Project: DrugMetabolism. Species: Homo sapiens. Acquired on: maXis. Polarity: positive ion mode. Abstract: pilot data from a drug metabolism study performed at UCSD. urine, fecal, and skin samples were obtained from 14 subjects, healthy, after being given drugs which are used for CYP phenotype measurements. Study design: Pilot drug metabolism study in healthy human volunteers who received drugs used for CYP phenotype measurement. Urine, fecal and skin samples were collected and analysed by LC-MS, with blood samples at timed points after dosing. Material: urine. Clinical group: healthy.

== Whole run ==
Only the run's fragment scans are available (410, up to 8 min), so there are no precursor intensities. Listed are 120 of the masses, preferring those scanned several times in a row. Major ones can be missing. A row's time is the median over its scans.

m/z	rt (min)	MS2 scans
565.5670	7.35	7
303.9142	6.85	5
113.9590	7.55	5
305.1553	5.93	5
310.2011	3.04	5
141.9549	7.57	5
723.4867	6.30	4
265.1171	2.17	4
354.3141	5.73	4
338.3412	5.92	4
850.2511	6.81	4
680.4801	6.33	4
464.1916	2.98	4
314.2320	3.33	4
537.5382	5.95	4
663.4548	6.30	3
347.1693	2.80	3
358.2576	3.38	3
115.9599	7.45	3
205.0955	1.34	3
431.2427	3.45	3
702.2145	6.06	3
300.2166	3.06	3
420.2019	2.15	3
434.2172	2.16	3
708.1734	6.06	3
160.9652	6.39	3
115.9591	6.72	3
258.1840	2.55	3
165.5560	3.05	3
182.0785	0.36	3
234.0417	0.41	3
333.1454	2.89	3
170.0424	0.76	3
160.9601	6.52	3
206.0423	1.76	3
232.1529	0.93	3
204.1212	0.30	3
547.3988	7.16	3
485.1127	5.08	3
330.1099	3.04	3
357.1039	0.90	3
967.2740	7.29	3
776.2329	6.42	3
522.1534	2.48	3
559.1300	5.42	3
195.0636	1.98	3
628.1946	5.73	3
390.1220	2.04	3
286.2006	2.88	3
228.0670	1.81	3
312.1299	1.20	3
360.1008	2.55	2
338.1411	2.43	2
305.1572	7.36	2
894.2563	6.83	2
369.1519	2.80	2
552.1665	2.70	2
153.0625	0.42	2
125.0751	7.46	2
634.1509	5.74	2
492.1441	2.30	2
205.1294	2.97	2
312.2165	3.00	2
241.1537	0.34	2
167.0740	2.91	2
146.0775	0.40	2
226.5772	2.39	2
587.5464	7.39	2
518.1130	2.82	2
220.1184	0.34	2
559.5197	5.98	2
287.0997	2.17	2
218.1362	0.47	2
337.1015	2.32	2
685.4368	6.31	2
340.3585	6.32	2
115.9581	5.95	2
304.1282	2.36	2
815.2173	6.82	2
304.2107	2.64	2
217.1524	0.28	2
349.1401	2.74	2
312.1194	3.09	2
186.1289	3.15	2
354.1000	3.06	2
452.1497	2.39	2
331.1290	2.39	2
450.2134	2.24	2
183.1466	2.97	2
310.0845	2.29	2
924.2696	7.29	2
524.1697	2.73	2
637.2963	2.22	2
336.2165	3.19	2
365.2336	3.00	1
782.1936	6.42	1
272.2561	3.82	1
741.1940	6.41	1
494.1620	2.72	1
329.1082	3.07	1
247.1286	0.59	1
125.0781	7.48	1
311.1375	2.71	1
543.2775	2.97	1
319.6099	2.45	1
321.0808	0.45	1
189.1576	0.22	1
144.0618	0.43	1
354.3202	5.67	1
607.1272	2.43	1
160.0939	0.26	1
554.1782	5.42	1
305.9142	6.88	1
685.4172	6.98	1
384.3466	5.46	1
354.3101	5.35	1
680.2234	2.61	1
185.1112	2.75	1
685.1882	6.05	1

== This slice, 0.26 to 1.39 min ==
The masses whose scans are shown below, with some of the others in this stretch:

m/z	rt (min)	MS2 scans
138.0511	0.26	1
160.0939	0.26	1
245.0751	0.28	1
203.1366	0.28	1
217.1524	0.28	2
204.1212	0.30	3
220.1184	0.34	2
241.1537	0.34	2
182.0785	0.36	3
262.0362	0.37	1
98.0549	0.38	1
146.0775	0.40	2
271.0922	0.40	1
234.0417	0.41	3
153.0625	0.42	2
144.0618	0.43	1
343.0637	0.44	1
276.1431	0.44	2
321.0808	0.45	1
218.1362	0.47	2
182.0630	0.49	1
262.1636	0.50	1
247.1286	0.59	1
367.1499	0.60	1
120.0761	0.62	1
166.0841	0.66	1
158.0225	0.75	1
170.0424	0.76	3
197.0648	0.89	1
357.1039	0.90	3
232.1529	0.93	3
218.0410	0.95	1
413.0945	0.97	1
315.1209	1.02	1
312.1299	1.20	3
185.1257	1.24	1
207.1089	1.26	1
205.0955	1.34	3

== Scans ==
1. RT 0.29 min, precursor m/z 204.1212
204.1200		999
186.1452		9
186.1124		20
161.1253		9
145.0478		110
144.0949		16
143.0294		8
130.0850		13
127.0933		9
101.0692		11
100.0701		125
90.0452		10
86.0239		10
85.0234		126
The ion is C9H18NO4+.

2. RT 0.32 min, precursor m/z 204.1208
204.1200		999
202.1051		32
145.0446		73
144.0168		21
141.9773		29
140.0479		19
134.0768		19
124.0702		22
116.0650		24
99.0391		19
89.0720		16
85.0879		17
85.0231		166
The ion is C9H18NO4+. This scan alone may not settle the call.

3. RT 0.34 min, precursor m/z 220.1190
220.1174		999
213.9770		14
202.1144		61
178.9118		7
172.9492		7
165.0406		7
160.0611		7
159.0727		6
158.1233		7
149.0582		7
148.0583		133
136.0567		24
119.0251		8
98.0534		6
The ion is C10H14N5O+. This scan alone may not settle the call.

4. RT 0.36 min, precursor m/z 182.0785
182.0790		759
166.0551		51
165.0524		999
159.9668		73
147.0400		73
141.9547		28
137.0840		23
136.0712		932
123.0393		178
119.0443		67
Ion formula probably C7H13NNaO3+. This scan alone may not settle the call.
Assigned peaks:
- 136.0712: C6H11NNaO+ (loss of CH2O2)
- 165.0524: C7H10NaO3+ (loss of NH3)
- 182.0790: precursor

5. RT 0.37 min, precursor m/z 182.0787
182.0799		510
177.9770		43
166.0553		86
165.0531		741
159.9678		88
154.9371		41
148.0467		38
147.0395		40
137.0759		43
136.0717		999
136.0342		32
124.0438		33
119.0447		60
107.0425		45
Ion formula probably C7H13NNaO3+. This scan alone may not settle the call.
Assigned peaks:
- 119.0447: C6H8NaO+ (loss of CH5NO2)
- 136.0717: C6H11NNaO+ (loss of CH2O2)
- 165.0531: C7H10NaO3+ (loss of NH3)
- 182.0799: precursor

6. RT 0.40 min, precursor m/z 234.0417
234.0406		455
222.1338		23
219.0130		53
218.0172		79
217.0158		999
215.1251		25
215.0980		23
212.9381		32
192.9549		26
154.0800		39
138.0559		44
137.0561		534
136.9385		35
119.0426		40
The ion is C8H12NO5S+. Class: Organic sulfuric acids and derivatives. This scan alone may not settle the call.
Assigned peaks:
- 138.0559: C7H8NO2+ (loss of CH4O3S)
- 217.0158: C8H9O5S+ (loss of NH3)
- 234.0406: precursor

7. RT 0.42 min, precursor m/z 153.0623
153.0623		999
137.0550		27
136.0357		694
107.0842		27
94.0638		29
Ion formula probably C5H10N2NaO2+. This scan alone may not settle the call.
Assigned peaks:
- 94.0638: C4H9NNa+ (loss of CHNO2)
- 136.0357: C5H7NNaO2+ (loss of NH3)
- 153.0623: precursor
Structure candidates for C5H10N2O2 [M+Na]+, most likely first:
- Cucurbitin, NC1(C(=O)O)CCNC1 (14%)
- 3-oxobutylurea, CC(=O)CCNC(N)=O (3%)
- something else (83%)

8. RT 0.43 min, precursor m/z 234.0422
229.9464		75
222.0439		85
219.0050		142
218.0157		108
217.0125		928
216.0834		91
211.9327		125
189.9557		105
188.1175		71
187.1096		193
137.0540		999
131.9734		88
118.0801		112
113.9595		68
The ion is C8H12NO5S+. This scan alone may not settle the call. Much of the strong signal is not assigned to this ion.

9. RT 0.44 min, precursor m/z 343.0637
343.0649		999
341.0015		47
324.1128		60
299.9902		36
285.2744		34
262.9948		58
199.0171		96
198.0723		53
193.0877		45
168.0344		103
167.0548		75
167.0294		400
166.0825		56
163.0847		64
Ion formula probably C12H16NaO10+. Class: Organooxygen compounds. Another ion of the same compound would help confirm this.
Assigned peaks:
- 167.0294: C6H8NaO4+ (loss of C6H8O6)
- 167.0548: C5H11O6+ (loss of C7H5NaO4)
- 343.0649: precursor

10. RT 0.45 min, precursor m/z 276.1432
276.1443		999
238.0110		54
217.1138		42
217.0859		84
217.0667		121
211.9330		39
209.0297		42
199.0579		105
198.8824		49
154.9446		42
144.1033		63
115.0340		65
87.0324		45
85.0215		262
Ion formula probably C12H22NO6+. This scan alone may not settle the call.

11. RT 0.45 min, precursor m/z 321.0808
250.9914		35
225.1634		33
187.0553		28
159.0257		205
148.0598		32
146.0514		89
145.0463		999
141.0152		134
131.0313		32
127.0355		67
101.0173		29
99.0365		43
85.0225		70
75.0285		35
Ion C12H17O10+, likely [M+H]+ of C12H16O10; structure open. Much of the strong signal is not assigned to this ion.

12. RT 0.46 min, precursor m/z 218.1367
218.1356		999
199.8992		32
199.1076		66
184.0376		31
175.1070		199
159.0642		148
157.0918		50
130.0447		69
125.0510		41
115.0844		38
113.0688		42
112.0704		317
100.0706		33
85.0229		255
The ion is C10H20NO4+.

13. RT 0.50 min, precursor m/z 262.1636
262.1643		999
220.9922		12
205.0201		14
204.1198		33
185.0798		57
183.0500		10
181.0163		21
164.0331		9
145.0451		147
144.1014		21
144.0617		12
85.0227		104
Ion C12H24NO5+, likely [M+H]+ of C12H23NO5; structure open.

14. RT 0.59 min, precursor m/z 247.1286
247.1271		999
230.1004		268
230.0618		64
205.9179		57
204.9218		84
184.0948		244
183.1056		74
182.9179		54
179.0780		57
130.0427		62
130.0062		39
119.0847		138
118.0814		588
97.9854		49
The ion is C10H19N2O5+. This scan alone may not settle the call.

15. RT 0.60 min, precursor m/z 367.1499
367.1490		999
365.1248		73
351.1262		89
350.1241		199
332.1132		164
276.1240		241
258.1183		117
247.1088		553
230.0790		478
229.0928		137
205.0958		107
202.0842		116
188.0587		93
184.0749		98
Tentatively Tryptophan 2-C-mannoside, NC(Cc1c(C2OC(CO)C(O)C(O)C2O)[nH]c2ccccc12)C(=O)O (C17H22N2O7, [M+H]+).
Assigned peaks:
- 184.0749: C12H10NO+ (loss of C5H13NO6)
- 202.0842: C12H12NO2+ (loss of C5H11NO5)
- 205.0958: C11H13N2O2+ (loss of C6H10O5)
- 230.0790: C13H12NO3+ (loss of C4H11NO4)
- 247.1088: C13H15N2O3+ (loss of C4H8O4)
- 276.1240: C15H18NO4+ (loss of C2H5NO3)
- 332.1132: C17H18NO6+ (loss of H2O + NH3)
- 350.1241: C17H20NO7+ (loss of NH3)
- 367.1490: precursor
Structure candidates for C17H22N2O7 [M+H]+, most likely first:
- Tryptophan 2-C-mannoside, NC(Cc1c(C2OC(CO)C(O)C(O)C2O)[nH]c2ccccc12)C(=O)O (67%)
- 1-beta-D-Glucopyranosyl-L-tryptophan, NC(Cc1cn(C2OC(CO)C(O)C(O)C2O)c2ccccc12)C(=O)O (3%)
- something else (30%)

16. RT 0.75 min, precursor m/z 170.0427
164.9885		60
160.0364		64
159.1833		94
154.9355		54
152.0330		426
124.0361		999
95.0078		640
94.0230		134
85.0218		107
Ion formula probably C7H8NO4+. This scan alone may not settle the call.

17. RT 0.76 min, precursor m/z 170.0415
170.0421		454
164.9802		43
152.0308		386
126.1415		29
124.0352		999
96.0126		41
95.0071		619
Mass differences fit H2O to 152.0308, CH2O2 to 124.0352. Formula: undetermined. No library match.

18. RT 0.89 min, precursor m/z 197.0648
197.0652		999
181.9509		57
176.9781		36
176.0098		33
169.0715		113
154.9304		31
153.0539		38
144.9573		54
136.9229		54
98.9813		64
The ion is C7H9N4O3+. This scan alone may not settle the call.

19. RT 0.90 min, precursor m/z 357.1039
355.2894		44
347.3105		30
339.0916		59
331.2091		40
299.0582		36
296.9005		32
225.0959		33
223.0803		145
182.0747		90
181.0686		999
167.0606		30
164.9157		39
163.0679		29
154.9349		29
Mass differences fit C6H8O6 to 181.0686. Tentative formulas, best first: C13H17N4O8+, score 0.42. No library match.

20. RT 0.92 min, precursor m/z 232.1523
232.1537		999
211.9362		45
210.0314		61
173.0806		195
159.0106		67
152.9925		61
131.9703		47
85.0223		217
The ion is C11H22NO4+. This scan alone may not settle the call.

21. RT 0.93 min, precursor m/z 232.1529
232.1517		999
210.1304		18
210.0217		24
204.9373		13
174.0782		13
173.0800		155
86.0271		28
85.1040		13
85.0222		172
The ion is C11H22NO4+.

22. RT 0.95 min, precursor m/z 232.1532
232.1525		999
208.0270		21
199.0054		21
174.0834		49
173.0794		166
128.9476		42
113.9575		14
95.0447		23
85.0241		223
The ion is C11H22NO4+.

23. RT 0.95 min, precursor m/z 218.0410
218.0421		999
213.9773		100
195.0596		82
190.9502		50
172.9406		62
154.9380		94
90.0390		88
The ion is C9H9NNaO4+. Another ion of the same compound would help confirm this.

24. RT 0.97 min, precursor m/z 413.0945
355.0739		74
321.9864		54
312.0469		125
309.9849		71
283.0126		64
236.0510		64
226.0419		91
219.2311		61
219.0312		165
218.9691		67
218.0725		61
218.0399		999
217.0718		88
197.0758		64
Ion formula probably C18H18N2NaO8+. Another ion of the same compound would help confirm this.
Assigned peaks:
- 218.0399: C9H9NNaO4+ (loss of C9H9NO4)
- 236.0510: C9H11NNaO5+ (loss of C9H7NO3)
- 355.0739: C17H16NaO7+ (loss of CH2N2O)

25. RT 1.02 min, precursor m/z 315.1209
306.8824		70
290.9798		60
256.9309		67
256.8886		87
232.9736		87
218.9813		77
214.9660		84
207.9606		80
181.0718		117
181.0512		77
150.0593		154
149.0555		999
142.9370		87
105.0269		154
The ion is C18H19O5+. This scan alone may not settle the call. Much of the strong signal is not assigned to this ion.

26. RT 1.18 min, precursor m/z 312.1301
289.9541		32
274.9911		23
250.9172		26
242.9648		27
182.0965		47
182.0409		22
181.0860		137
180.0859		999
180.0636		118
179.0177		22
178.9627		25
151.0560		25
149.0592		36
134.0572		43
[M+H]+ of C12H17N5O5; a weak lead is N2,N2-Dimethylguanosine, CN(C)c1nc2c(ncn2C2OC(CO)C(O)C2O)c(=O)[nH]1 or something close to it.
Assigned peaks:
- 180.0636: C9H10NO3+ (loss of C3H8N4O2)
Structure candidates for C12H17N5O5 [M+H]+, most likely first:
- N2,N2-Dimethylguanosine, CN(C)c1nc2c(ncn2C2OC(CO)C(O)C2O)c(=O)[nH]1 (47%)
- something else (53%)

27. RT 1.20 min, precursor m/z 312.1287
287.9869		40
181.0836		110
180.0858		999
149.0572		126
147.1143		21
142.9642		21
[M+H]+ of C12H17N5O5; a weak lead is N2,N2-Dimethylguanosine, CN(C)c1nc2c(ncn2C2OC(CO)C(O)C2O)c(=O)[nH]1 or something close to it.
Structure candidates for C12H17N5O5 [M+H]+, most likely first:
- N2,N2-Dimethylguanosine, CN(C)c1nc2c(ncn2C2OC(CO)C(O)C2O)c(=O)[nH]1 (48%)
- something else (52%)

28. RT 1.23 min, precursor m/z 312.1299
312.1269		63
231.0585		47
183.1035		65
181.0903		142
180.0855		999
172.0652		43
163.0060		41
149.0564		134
[M+H]+ of C12H17N5O5; a weak lead is N2,N2-Dimethylguanosine, CN(C)c1nc2c(ncn2C2OC(CO)C(O)C2O)c(=O)[nH]1 or something close to it.
Assigned peaks:
- 149.0564: C4H9N2O4+ (loss of C8H9N3O)
- 312.1269: precursor
Structure candidates for C12H17N5O5 [M+H]+, most likely first:
- N2,N2-Dimethylguanosine, CN(C)c1nc2c(ncn2C2OC(CO)C(O)C2O)c(=O)[nH]1 (48%)
- something else (52%)

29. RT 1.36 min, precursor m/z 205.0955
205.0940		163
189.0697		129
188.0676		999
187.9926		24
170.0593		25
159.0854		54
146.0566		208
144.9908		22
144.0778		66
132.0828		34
Ion formula probably C11H13N2O2+. This scan alone may not settle the call.

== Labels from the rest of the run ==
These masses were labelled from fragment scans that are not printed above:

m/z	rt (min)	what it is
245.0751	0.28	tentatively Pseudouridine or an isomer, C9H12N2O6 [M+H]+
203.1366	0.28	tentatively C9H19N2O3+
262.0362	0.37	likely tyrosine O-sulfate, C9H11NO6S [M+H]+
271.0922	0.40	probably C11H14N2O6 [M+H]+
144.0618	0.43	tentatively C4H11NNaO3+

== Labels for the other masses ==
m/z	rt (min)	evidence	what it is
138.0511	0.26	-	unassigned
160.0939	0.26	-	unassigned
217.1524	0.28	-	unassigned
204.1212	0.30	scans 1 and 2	probably C9H18NO4+
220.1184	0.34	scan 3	probably C10H14N5O+
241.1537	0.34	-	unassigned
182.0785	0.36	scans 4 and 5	tentatively C7H13NNaO3+
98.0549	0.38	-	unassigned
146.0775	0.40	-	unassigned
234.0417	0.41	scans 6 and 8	probably C8H12NO5S+
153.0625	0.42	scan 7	tentatively C5H10N2NaO2+
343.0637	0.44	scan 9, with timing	probably [M+Na]+ of the molecule that gives 321.0808 (C12H16O10)
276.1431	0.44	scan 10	tentatively C12H22NO6+
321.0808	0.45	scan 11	probably C12H16O10 [M+H]+ (the spectrum may be mixed)
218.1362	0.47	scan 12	probably C10H20NO4+
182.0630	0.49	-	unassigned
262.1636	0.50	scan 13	probably C12H23NO5 [M+H]+
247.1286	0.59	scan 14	probably C10H19N2O5+
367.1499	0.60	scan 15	tentatively Tryptophan 2-C-mannoside, C17H22N2O7 [M+H]+
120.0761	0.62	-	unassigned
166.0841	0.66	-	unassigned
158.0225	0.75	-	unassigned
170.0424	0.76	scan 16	tentatively C7H8NO4+
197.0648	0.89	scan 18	probably C7H9N4O3+
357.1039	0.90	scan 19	unassigned
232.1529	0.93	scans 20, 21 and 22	probably C11H22NO4+
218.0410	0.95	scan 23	probably C9H9NNaO4+
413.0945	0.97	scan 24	tentatively C18H18N2NaO8+
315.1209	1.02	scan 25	probably C18H19O5+ (the spectrum may be mixed)
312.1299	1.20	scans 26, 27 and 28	tentatively N2,N2-Dimethylguanosine or an isomer, C12H17N5O5 [M+H]+
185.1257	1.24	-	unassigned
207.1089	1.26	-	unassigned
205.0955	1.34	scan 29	tentatively C11H13N2O2+

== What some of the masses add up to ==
- At 0.45 min, 2 masses probably come from one molecule, C12H16O10: 321.0808 [M+H]+ and 343.0637 [M+Na]+.